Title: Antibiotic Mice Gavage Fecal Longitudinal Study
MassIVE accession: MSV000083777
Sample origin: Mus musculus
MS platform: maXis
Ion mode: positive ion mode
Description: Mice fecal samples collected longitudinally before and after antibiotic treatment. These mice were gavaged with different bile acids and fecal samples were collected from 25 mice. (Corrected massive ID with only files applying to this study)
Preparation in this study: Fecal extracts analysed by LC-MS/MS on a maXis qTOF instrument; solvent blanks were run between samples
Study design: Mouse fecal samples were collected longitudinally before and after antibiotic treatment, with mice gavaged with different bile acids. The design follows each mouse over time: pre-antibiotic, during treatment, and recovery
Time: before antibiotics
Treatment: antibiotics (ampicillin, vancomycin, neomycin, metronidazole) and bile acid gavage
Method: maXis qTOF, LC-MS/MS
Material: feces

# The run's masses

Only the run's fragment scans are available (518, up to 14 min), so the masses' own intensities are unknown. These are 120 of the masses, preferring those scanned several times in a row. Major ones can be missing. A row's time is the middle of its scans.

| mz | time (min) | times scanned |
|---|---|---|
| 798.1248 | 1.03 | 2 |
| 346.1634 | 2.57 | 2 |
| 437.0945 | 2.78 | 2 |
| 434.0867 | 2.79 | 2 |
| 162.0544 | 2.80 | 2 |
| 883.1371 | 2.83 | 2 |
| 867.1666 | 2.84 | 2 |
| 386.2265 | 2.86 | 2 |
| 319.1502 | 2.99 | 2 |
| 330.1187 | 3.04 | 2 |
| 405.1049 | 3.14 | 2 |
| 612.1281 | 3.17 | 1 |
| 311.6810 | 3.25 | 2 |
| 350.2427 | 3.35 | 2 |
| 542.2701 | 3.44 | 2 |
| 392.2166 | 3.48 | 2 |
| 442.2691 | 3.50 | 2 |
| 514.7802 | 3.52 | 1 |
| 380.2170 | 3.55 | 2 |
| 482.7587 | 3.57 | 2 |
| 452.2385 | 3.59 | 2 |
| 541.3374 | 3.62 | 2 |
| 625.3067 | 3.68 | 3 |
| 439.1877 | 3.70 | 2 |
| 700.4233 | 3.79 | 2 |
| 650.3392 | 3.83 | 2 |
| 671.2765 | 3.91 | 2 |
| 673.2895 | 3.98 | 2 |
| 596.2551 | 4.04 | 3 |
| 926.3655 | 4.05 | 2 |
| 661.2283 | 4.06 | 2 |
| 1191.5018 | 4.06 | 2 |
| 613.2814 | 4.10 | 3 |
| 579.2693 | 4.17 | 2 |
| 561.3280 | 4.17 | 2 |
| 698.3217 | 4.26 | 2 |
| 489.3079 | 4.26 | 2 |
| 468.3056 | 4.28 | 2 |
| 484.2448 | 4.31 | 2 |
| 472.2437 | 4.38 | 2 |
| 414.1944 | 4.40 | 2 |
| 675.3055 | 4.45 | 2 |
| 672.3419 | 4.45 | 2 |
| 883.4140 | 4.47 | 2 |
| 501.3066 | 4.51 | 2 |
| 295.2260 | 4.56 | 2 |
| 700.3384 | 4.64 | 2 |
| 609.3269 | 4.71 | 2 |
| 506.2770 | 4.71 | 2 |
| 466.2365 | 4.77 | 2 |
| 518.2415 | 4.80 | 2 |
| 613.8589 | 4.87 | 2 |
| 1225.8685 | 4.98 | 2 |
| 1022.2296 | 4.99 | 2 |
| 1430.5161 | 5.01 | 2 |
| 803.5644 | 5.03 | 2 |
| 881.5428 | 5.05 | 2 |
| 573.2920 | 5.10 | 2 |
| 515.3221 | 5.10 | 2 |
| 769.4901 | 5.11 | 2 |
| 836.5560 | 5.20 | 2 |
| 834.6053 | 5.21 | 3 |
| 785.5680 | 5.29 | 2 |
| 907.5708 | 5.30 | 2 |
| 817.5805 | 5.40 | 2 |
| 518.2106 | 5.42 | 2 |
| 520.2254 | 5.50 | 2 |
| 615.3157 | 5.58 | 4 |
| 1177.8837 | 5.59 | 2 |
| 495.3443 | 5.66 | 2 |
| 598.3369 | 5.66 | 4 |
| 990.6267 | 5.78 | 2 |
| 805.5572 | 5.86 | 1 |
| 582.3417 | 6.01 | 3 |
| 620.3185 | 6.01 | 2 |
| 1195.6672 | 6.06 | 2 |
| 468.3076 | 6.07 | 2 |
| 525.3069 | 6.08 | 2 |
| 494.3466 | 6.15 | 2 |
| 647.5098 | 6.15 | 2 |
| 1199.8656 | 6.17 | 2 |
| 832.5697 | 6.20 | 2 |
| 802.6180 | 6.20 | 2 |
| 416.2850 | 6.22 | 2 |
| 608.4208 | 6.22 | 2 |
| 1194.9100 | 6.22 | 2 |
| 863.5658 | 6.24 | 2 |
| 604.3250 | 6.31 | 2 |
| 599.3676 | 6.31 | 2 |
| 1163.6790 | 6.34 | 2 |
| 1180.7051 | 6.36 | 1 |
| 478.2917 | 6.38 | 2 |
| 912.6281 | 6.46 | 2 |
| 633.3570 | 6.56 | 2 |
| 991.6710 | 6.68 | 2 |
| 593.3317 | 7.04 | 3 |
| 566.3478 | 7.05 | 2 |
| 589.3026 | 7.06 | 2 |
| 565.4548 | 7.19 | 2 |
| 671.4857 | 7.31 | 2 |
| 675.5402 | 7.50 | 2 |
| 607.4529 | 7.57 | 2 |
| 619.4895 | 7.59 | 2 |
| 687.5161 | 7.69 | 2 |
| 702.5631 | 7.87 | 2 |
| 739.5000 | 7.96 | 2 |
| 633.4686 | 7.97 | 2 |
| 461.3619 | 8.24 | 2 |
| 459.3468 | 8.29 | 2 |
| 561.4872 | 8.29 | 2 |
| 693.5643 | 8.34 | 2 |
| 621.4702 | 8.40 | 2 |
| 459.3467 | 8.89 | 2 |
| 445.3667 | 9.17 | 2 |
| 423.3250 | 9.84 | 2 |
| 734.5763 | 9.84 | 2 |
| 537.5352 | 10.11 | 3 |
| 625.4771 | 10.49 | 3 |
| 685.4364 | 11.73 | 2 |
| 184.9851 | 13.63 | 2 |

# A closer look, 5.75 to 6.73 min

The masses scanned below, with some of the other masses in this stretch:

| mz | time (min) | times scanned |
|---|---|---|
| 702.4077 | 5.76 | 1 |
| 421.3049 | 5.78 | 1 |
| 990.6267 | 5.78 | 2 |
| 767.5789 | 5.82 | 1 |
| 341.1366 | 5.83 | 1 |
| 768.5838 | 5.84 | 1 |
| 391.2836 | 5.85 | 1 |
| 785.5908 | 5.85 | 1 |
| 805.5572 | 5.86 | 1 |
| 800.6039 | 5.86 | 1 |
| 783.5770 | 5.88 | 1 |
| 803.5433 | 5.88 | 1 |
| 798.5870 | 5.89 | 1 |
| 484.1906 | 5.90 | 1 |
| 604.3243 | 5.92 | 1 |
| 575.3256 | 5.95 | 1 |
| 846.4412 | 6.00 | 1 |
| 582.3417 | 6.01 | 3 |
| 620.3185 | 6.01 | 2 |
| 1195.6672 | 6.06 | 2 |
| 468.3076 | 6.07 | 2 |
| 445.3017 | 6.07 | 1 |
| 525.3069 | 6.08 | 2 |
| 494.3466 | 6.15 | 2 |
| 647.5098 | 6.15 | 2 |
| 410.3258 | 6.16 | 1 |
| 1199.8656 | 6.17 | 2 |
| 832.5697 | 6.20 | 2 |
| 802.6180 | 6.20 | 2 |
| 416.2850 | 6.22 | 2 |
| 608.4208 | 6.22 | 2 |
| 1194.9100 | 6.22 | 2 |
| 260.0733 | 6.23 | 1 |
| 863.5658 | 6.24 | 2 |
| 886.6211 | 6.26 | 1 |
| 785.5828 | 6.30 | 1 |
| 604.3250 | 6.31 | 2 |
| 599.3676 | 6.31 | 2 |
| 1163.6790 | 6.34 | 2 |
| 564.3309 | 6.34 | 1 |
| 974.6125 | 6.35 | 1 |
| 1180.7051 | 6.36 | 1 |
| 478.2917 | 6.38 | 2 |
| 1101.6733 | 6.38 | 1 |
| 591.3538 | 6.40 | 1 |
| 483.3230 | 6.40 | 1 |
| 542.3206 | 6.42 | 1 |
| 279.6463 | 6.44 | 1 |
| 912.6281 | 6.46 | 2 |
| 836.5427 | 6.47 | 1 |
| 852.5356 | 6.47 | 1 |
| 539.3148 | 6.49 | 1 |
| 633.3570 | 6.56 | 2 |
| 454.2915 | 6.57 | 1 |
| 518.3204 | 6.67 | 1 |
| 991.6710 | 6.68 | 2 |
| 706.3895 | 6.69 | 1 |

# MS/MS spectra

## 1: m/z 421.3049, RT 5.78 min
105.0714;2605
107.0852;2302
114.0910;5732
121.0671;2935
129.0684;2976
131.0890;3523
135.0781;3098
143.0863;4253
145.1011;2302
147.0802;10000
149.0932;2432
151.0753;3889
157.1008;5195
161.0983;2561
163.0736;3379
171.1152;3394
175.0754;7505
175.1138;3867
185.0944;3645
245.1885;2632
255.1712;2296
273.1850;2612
By mass alone: 157.1008 C12H13+, 145.1011 C11H13+, 107.0852 C8H11+.

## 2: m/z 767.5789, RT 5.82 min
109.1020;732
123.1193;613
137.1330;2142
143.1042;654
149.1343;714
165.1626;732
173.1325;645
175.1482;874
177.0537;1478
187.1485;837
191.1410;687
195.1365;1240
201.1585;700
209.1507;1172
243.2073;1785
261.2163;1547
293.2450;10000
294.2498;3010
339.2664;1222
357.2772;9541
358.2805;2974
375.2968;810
Ion formula probably C48H79O7+. A better scan would help confirm this.

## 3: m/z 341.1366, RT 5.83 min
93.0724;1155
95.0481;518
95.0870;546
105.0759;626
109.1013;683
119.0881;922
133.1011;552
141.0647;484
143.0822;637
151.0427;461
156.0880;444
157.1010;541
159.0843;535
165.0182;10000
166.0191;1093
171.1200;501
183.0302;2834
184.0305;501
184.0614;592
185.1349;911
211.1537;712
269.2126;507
Likely 8-Prenylnaringenin, CC(C)=CCc1c(O)cc(O)c2c1OC(c1ccc(O)cc1)CC2=O or a close isomer (C20H20O5, [M+H]+). Likely class: Flavonoids.
Ranked candidates for C20H20O5 [M+H]+: 8-Prenylnaringenin, CC(C)=CCc1c(O)cc(O)c2c1OC(c1ccc(O)cc1)CC2=O 0.26; CC(C)=CCc1c(O)cc2c(c1O)C(=O)CC(c1cccc(O)c1)O2 0.15; CC(C)=CCc1c(O)cc2c(c1O)C(=O)CC(c1ccccc1O)O2 0.08; CC(C)=CCc1c(O)c(O)cc2c1OC(c1ccc(O)cc1)CC2=O 0.05; 6-Prenylnaringenin, CC(C)=CCc1c(O)cc2c(c1O)C(=O)CC(c1ccc(O)cc1)O2 0.05; other 0.41
Peak formulas, by exact mass: m/z 95.0481 C6H7O+; m/z 109.1013 C8H13+; m/z 133.1011 C10H13+; m/z 157.1010 C12H13+; m/z 165.0182 C8H5O4+

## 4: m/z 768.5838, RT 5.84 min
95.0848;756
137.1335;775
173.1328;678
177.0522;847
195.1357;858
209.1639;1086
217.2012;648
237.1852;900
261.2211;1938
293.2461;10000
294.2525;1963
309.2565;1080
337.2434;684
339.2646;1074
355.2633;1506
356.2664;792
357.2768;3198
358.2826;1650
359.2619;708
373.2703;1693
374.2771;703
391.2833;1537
Ion formula probably C48H79O7+. What was isolated is the M+1 isotope of that ion.

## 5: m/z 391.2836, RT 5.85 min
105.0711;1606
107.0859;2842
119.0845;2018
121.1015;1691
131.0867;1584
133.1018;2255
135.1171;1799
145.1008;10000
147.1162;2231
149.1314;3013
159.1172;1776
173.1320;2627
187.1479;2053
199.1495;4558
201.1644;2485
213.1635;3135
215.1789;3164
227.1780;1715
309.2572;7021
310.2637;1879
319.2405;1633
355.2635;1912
[M+H]+, C24H38O4, CC12C(=O)CC3C(CCC4CC(O)CCC43C)C1CCC2C(C)CCC(=O)O, 12-Ketolithocholic acid [level 2]. Belongs to Steroids and steroid derivatives.
Peak formulas, by exact mass: m/z 107.0859 C8H11+; m/z 119.0845 C9H11+; m/z 121.1015 C9H13+; m/z 133.1018 C10H13+; m/z 135.1171 C10H15+; m/z 145.1008 C11H13+; m/z 147.1162 C11H15+; m/z 149.1314 C11H17+; m/z 159.1172 C12H15+; m/z 173.1320 C13H17+; m/z 187.1479 C14H19+; m/z 201.1644 C15H21+; m/z 213.1635 C16H21+; m/z 215.1789 C16H23+; m/z 227.1780 C17H23+; m/z 309.2572 C23H33+; m/z 310.2637 C23H34+•; m/z 319.2405 C24H31+; m/z 355.2635 C24H35O2+ loss of 2 H2O

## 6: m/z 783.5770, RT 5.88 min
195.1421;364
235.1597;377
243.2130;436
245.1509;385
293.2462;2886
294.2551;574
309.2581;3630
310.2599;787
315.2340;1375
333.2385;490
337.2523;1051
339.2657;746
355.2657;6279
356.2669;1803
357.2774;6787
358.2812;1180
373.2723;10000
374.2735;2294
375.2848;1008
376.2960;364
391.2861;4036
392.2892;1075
Ion formula probably C48H79O8+.
Ranked candidates for C48H78O8 [M+H]+: CC(CCC(=O)OC1CCC2(C)C(C1)CC(O)C1C2CC(O)C2(C)C(C(C)CCC(=O)O)CCC12)C1CCC2C3CCC4CC(O)CCC4(C)C3CC(O)C12C 0.29; CC(CCC(=O)O)C1CCC2C3C(O)CC4CC(OC(=O)CCC(C)C5CCC6C7C(O)CC8CC(O)CCC8(C)C7CC(O)C56C)CCC4(C)C3CCC12C 0.14; CC(CCC(=O)OC1CCC2(C)C(C1)CC(O)C1C2CC(O)C2(C)C(C(C)CCC(=O)O)CCC12)C1CCC2C3C(O)CC4CC(O)CCC4(C)C3CCC12C 0.04; other 0.53
Peak formulas, by exact mass: m/z 293.2462 C19H33O2+; m/z 309.2581 C23H33+; m/z 337.2523 C24H33O+; m/z 339.2657 C24H35O+; m/z 357.2774 C24H37O2+; m/z 373.2723 C24H37O3+; m/z 391.2861 C24H39O4+

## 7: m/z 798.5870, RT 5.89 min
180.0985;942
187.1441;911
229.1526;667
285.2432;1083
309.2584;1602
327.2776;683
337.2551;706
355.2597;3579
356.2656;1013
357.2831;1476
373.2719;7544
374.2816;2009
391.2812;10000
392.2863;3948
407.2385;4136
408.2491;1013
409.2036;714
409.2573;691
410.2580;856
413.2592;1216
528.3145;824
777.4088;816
Comes out with scan 5, and together they fit one molecule, C24H38O4, as [M+H]+ there and [2M+NH4]+ here. The ion is then C48H80NO8+.
Peak formulas, by exact mass: m/z 285.2432 C17H33O3+; m/z 309.2584 C23H33+; m/z 373.2719 C24H37O3+; m/z 391.2812 C24H39O4+; m/z 407.2385 C30H31O+; m/z 408.2491 C23H36O6+•; m/z 409.2573 C23H37O6+

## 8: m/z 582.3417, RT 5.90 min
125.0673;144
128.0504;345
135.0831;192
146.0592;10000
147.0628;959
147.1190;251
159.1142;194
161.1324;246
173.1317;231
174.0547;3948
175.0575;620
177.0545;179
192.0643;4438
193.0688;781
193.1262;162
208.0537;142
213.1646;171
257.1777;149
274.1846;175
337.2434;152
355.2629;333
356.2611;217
C34H48NO7+; most likely C34H47NO7 as [M+H]+. No structure assigned.
Ranked candidates for C34H47NO7 [M+H]+: CC(CCC(=O)O)C1CCC2C3C(O)CC4CC(OC(=O)CC5C(=O)Nc6ccccc65)CCC4(C)C3CC(O)C12C (in silico) 0.17; other 0.83
Peak formulas, by exact mass: m/z 146.0592 C9H8NO+; m/z 174.0547 C10H8NO2+; m/z 192.0643 C10H10NO3+

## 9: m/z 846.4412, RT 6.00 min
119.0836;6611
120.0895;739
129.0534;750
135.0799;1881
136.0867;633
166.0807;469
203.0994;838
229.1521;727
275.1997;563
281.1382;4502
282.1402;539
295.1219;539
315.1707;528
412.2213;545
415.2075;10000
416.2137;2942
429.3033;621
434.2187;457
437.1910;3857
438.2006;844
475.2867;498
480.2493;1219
Ion formula probably C48H64NO12+. This ion alone may not settle the call.
Peak formulas, by exact mass: m/z 129.0534 C6H9O3+; m/z 135.0799 C9H11O+; m/z 275.1997 C18H27O2+; m/z 281.1382 C15H21O5+; m/z 415.2075 C31H27O+; m/z 434.2187 C23H32NO7+; m/z 437.1910 C33H25O+; m/z 480.2493 C29H36O6+•

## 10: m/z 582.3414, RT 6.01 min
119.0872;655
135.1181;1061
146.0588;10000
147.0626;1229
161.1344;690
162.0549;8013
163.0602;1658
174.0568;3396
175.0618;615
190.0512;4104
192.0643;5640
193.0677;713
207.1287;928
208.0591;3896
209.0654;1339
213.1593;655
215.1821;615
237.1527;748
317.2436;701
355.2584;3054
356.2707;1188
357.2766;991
Composition C34H48NO7+; not identified further. A better scan would help confirm this.

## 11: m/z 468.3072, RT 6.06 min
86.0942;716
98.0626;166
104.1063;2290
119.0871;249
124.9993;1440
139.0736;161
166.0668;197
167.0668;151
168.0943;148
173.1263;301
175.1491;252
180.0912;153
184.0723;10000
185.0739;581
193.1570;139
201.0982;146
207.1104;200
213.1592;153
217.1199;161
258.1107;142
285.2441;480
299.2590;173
Level 3: LPC 14:0 | C22H46NO7P | [M+H]+.
Peak formulas, by exact mass: m/z 104.1063 C5H14NO+; m/z 124.9993 C2H6O4P+; m/z 184.0723 C5H15NO4P+

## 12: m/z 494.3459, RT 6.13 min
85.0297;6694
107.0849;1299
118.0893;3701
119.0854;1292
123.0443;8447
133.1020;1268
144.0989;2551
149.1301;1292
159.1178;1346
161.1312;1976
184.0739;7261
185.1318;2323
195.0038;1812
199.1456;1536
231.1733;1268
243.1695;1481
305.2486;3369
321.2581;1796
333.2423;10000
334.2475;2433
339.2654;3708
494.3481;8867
By mass alone: 133.1020 C10H13+, 123.0443 C7H7O2+, 119.0854 C9H11+, 107.0849 C8H11+.

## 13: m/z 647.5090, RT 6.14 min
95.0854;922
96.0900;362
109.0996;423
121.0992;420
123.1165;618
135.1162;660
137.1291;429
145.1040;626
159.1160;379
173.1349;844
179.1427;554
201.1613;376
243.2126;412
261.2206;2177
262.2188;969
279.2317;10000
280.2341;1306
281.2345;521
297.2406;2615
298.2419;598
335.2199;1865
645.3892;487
Ion formula probably C36H71O9+. A better scan would help confirm this.
Ranked candidates for C36H70O9 [M+H]+: O=C(O)CCCCCCCC(O)C(O)CCCCCCCCOC(=O)CCCCCCCC(O)C(O)CCCCCCCCO 0.11; other 0.89
Peak formulas, by exact mass: m/z 95.0854 C7H11+; m/z 123.1165 C9H15+; m/z 135.1162 C10H15+; m/z 179.1427 C12H19O+; m/z 261.2206 C18H29O+; m/z 279.2317 C18H31O2+; m/z 297.2406 C18H33O3+; m/z 335.2199 C20H31O4+

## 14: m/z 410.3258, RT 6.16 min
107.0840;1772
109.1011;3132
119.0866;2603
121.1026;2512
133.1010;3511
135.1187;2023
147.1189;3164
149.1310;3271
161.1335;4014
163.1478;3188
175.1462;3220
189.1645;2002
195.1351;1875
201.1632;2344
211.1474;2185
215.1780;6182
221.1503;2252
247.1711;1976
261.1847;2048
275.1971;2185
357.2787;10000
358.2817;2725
Composition C24H44NO4+; not identified further. A better scan would help confirm this.

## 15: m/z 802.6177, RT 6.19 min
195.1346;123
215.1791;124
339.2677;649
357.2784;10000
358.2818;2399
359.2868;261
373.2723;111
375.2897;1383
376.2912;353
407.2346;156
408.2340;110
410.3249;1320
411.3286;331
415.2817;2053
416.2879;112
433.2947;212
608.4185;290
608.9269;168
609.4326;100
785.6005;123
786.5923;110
Ion formula probably C48H84NO8+. This ion alone may not settle the call.
Peak formulas, by exact mass: m/z 339.2677 C24H35O+; m/z 357.2784 C24H37O2+; m/z 375.2897 C24H39O3+; m/z 410.3249 C24H44NO4+; m/z 415.2817 C26H39O4+

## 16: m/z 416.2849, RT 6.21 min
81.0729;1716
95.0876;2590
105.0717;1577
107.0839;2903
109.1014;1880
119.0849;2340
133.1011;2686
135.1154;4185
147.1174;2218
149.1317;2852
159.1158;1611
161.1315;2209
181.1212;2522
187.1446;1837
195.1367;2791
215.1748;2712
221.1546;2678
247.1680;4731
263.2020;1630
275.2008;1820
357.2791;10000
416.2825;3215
Likely Deoxycholic acid, CC(CCC(=O)O)C1CCC2C3CCC4CC(O)CCC4(C)C3CC(O)C12C or a close isomer (C24H40O4, [M+Na]+). Likely class: Steroids and steroid derivatives. What was isolated is the M+1 isotope of that ion.

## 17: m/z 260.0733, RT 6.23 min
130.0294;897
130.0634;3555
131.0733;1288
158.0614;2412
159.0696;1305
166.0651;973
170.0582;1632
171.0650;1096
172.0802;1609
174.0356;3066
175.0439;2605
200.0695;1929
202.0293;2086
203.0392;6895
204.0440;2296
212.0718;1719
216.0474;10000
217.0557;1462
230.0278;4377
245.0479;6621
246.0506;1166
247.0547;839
Unknown.

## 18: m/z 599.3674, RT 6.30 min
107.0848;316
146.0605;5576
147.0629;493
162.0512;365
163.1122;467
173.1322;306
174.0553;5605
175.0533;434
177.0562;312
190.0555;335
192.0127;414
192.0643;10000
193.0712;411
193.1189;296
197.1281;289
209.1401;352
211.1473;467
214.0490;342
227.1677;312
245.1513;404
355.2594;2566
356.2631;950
C34H51N2O7+; most likely C34H47NO7 as [M+NH4]+. No structure assigned. Likely class: Steroids and steroid derivatives.
Ranked candidates for C34H47NO7 [M+NH4]+: CC(CCC(=O)O)C1CCC2C3C(O)CC4CC(OC(=O)CC5C(=O)Nc6ccccc65)CCC4(C)C3CC(O)C12C (in silico) 0.15; other 0.85
Peak formulas, by exact mass: m/z 146.0605 C9H8NO+; m/z 163.1122 C11H15O+; m/z 174.0553 C10H8NO2+; m/z 192.0127 C5H6NO7+; m/z 192.0643 C10H10NO3+; m/z 193.0712 C7H13O6+; m/z 211.1473 C16H19+; m/z 355.2594 C19H35N2O4+

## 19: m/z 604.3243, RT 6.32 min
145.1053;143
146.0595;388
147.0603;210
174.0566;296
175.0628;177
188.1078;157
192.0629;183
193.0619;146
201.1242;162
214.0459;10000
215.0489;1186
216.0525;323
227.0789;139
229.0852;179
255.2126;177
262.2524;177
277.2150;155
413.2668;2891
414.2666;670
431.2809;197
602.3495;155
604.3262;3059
Appears at about the same time as scan 18, and the two masses fit one molecule, C34H47NO7, as [M+NH4]+ there and [M+Na]+ here. So this ion is probably C34H47NNaO7+.
Ranked candidates for C34H47NO7 [M+Na]+: CC(CCC(=O)O)C1CCC2C3C(O)CC4CC(OC(=O)CC5C(=O)Nc6ccccc65)CCC4(C)C3CC(O)C12C (in silico) 0.23; other 0.77
Peak formulas, by exact mass: m/z 214.0459 C10H9NNaO3+; m/z 604.3262 C34H47NNaO7+ precursor

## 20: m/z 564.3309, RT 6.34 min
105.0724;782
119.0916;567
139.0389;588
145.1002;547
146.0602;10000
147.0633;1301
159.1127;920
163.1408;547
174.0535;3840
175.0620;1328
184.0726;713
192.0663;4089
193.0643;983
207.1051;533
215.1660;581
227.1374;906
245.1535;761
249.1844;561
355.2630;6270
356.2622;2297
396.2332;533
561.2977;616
Appears at about the same time as scan 18, and the two masses fit one molecule, C34H47NO7, as [M+NH4]+ there and [M+H-H2O]+ here. The ion is then C34H46NO6+.
Ranked candidates for C34H45NO6 [M+H]+: CC(CCC(=O)O)C1CCC2C3C(=O)CC4CC(OC(=O)CC5C(=O)Nc6ccccc65)CCC4(C)C3CCC12C (in silico) 0.19; other 0.81
Peak formulas, by exact mass: m/z 139.0389 C7H7O3+; m/z 145.1002 C11H13+; m/z 146.0602 C9H8NO+; m/z 175.0620 C10H9NO2+•; m/z 192.0663 C10H10NO3+; m/z 193.0643 C14H9O+; m/z 245.1535 C16H21O2+; m/z 249.1844 C16H25O2+; m/z 355.2630 C24H35O2+

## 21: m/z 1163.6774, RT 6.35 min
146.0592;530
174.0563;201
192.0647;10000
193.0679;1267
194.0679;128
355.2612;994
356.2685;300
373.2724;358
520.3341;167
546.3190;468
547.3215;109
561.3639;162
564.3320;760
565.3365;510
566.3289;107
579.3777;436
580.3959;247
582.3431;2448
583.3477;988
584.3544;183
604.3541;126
Appears at about the same time as scan 18, and the two masses fit one molecule, C34H47NO7, as [M+NH4]+ there and [2M+H]+ here. The ion is then C68H95N2O14+.
Peak formulas, by exact mass: m/z 146.0592 C9H8NO+; m/z 192.0647 C10H10NO3+; m/z 355.2612 C24H35O2+

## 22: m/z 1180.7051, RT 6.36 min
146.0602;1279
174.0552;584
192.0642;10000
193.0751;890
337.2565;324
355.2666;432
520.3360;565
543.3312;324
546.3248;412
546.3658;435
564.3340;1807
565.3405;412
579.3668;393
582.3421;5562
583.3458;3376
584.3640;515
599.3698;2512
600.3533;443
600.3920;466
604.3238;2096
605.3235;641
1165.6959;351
Comes out with scan 18, and the two masses fit one molecule, C34H47NO7, as [M+NH4]+ there and [2M+NH4]+ here. The ion is then C68H98N3O14+.

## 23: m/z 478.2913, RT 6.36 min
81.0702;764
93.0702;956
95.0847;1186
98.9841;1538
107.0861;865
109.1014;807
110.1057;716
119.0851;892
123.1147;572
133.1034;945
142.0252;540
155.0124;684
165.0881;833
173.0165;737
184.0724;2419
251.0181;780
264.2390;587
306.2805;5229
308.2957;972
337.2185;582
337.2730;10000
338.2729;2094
Composition C23H45NO7P+; not identified further. Likely class: Glycerophospholipids.
Peak formulas, by exact mass: m/z 81.0702 C6H9+; m/z 93.0702 C7H9+; m/z 95.0847 C7H11+; m/z 98.9841 H4O4P+; m/z 107.0861 C8H11+; m/z 109.1014 C8H13+; m/z 119.0851 C9H11+; m/z 142.0252 C2H9NO4P+; m/z 184.0724 C5H15NO4P+; m/z 306.2805 C20H36NO+; m/z 308.2957 C20H38NO+; m/z 337.2730 C21H37O3+

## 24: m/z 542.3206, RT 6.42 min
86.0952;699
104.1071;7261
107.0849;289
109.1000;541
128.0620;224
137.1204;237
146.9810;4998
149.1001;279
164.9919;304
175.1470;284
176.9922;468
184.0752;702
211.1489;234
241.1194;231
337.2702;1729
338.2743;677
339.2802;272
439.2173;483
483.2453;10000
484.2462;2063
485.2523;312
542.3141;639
Composition C26H50NNaO7P+; not identified further. Likely class: Glycerophospholipids.
Peak formulas, by exact mass: m/z 104.1071 C5H14NO+; m/z 109.1000 C8H13+; m/z 146.9810 C2H5NaO4P+; m/z 176.9922 C3H7NaO5P+; m/z 184.0752 C12H10NO+; m/z 337.2702 C19H38NaO3+; m/z 483.2453 C23H41NaO7P+ loss of C3H9N

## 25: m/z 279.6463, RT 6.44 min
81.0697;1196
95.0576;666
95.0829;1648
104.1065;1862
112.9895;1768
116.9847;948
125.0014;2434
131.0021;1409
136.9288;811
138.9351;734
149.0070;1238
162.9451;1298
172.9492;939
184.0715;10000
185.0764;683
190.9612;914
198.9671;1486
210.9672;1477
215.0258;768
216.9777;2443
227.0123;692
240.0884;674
Not annotated.

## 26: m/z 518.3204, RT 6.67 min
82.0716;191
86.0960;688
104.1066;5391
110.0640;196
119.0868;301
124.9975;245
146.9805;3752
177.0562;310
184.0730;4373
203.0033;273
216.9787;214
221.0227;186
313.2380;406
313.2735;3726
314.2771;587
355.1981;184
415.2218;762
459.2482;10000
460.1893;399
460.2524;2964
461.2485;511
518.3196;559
C24H50NO7P, [M+Na]+: LPC 16:0 or an isomer (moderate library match). The spectrum gives chain length, not branching or attachment site. (lysophosphatidylcholine).
Peak formulas, by exact mass: m/z 86.0960 C5H12N+; m/z 104.1066 C5H14NO+; m/z 146.9805 C2H5NaO4P+; m/z 313.2735 C19H37O3+; m/z 415.2218 C19H37NaO6P+; m/z 459.2482 C21H41NaO7P+ loss of C3H9N; m/z 518.3196 C24H50NNaO7P+ precursor

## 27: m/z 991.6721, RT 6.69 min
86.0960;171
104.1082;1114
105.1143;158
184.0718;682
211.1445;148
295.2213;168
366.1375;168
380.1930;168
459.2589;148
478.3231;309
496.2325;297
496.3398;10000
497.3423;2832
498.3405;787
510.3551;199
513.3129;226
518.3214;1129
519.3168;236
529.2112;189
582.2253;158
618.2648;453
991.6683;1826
Elutes with scan 26, and the two masses fit one molecule, C24H50NO7P, as [M+Na]+ there and [2M+H]+ here. So this ion is probably C48H101N2O14P2+.
Peak formulas, by exact mass: m/z 518.3214 C26H49NO7P+; m/z 991.6683 C48H101N2O14P2+ precursor

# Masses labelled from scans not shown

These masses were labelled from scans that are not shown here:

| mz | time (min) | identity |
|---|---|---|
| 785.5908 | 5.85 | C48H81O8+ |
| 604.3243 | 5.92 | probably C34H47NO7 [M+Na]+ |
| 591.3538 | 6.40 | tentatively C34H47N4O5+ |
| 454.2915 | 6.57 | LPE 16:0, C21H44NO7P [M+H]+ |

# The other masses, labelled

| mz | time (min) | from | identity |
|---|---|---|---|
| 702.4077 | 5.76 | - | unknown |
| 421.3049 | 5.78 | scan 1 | unknown |
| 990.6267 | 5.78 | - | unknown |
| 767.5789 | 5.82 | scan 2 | tentatively C48H79O7+ |
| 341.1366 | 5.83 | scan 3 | likely 8-Prenylnaringenin or an isomer, C20H20O5 [M+H]+ |
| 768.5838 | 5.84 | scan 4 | perhaps an isotope peak of C48H79O7+ |
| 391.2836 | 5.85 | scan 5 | putatively 12-Ketolithocholic acid, C24H38O4 [M+H]+ |
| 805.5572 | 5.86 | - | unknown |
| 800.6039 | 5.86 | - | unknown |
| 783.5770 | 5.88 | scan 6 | tentatively C48H79O8+ |
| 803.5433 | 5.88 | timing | probably [2M+Na]+ of the molecule that gives 391.2836 (putatively 12-Ketolithocholic acid) |
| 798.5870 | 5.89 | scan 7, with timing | probably [2M+NH4]+ of the molecule that gives 391.2836 (putatively 12-Ketolithocholic acid) |
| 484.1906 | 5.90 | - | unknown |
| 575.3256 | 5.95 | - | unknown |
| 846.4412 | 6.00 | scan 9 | tentatively C48H64NO12+ |
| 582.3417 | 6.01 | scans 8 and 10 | probably C34H47NO7 [M+H]+ |
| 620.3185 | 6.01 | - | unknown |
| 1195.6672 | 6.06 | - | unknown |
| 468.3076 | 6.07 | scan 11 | LPC 14:0, C22H46NO7P [M+H]+ |
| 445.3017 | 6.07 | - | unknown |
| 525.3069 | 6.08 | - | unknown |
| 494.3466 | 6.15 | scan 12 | unknown |
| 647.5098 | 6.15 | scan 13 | tentatively C36H71O9+ |
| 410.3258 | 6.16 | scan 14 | probably C24H44NO4+ |
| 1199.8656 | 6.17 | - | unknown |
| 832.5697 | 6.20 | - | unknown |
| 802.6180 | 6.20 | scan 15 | tentatively C48H84NO8+ |
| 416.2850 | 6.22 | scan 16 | perhaps an isotope peak of C24H40NaO4+ |
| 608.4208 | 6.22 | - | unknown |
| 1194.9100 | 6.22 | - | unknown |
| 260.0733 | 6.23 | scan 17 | unknown |
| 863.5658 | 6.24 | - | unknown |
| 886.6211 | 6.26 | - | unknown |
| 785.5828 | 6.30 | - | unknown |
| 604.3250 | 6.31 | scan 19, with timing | probably [M+Na]+ of the molecule that gives 599.3676 (C34H47NO7) |
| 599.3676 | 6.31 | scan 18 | probably C34H47NO7 [M+NH4]+ |
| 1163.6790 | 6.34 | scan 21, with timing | probably [2M+H]+ of the molecule that gives 599.3676 (C34H47NO7) |
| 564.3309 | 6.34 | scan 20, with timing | probably [M+H-H2O]+ of the molecule that gives 599.3676 (C34H47NO7) |
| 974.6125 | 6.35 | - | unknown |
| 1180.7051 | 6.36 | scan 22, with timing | probably [2M+NH4]+ of the molecule that gives 599.3676 (C34H47NO7) |
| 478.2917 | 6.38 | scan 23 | C23H45NO7P+ |
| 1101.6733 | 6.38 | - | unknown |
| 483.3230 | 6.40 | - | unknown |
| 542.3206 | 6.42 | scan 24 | C26H50NNaO7P+ |
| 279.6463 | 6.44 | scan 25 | unknown |
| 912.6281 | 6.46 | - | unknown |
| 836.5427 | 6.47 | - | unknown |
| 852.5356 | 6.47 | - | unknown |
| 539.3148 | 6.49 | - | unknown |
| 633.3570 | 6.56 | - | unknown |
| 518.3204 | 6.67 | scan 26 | tentatively LPC 16:0 or an isomer, C24H50NO7P [M+Na]+ |
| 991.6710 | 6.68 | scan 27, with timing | probably [2M+H]+ of the molecule that gives 518.3204 (tentatively LPC 16:0 or an isomer) |
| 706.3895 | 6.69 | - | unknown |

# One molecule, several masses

- At 5.85 min, 3 masses probably come from one molecule, putatively 12-Ketolithocholic acid (C24H38O4): 391.2836 [M+H]+, 803.5433 [2M+Na]+ and 798.5870 [2M+NH4]+.
- At 6.31 min, 5 masses probably come from one molecule, C34H47NO7: 599.3676 [M+NH4]+, 604.3250 [M+Na]+, 564.3309 [M+H-H2O]+, 1163.6790 [2M+H]+ and 1180.7051 [2M+NH4]+.
- At 6.67 min, 2 masses probably come from one molecule, tentatively LPC 16:0 or an isomer (C24H50NO7P): 518.3204 [M+Na]+ and 991.6710 [2M+H]+.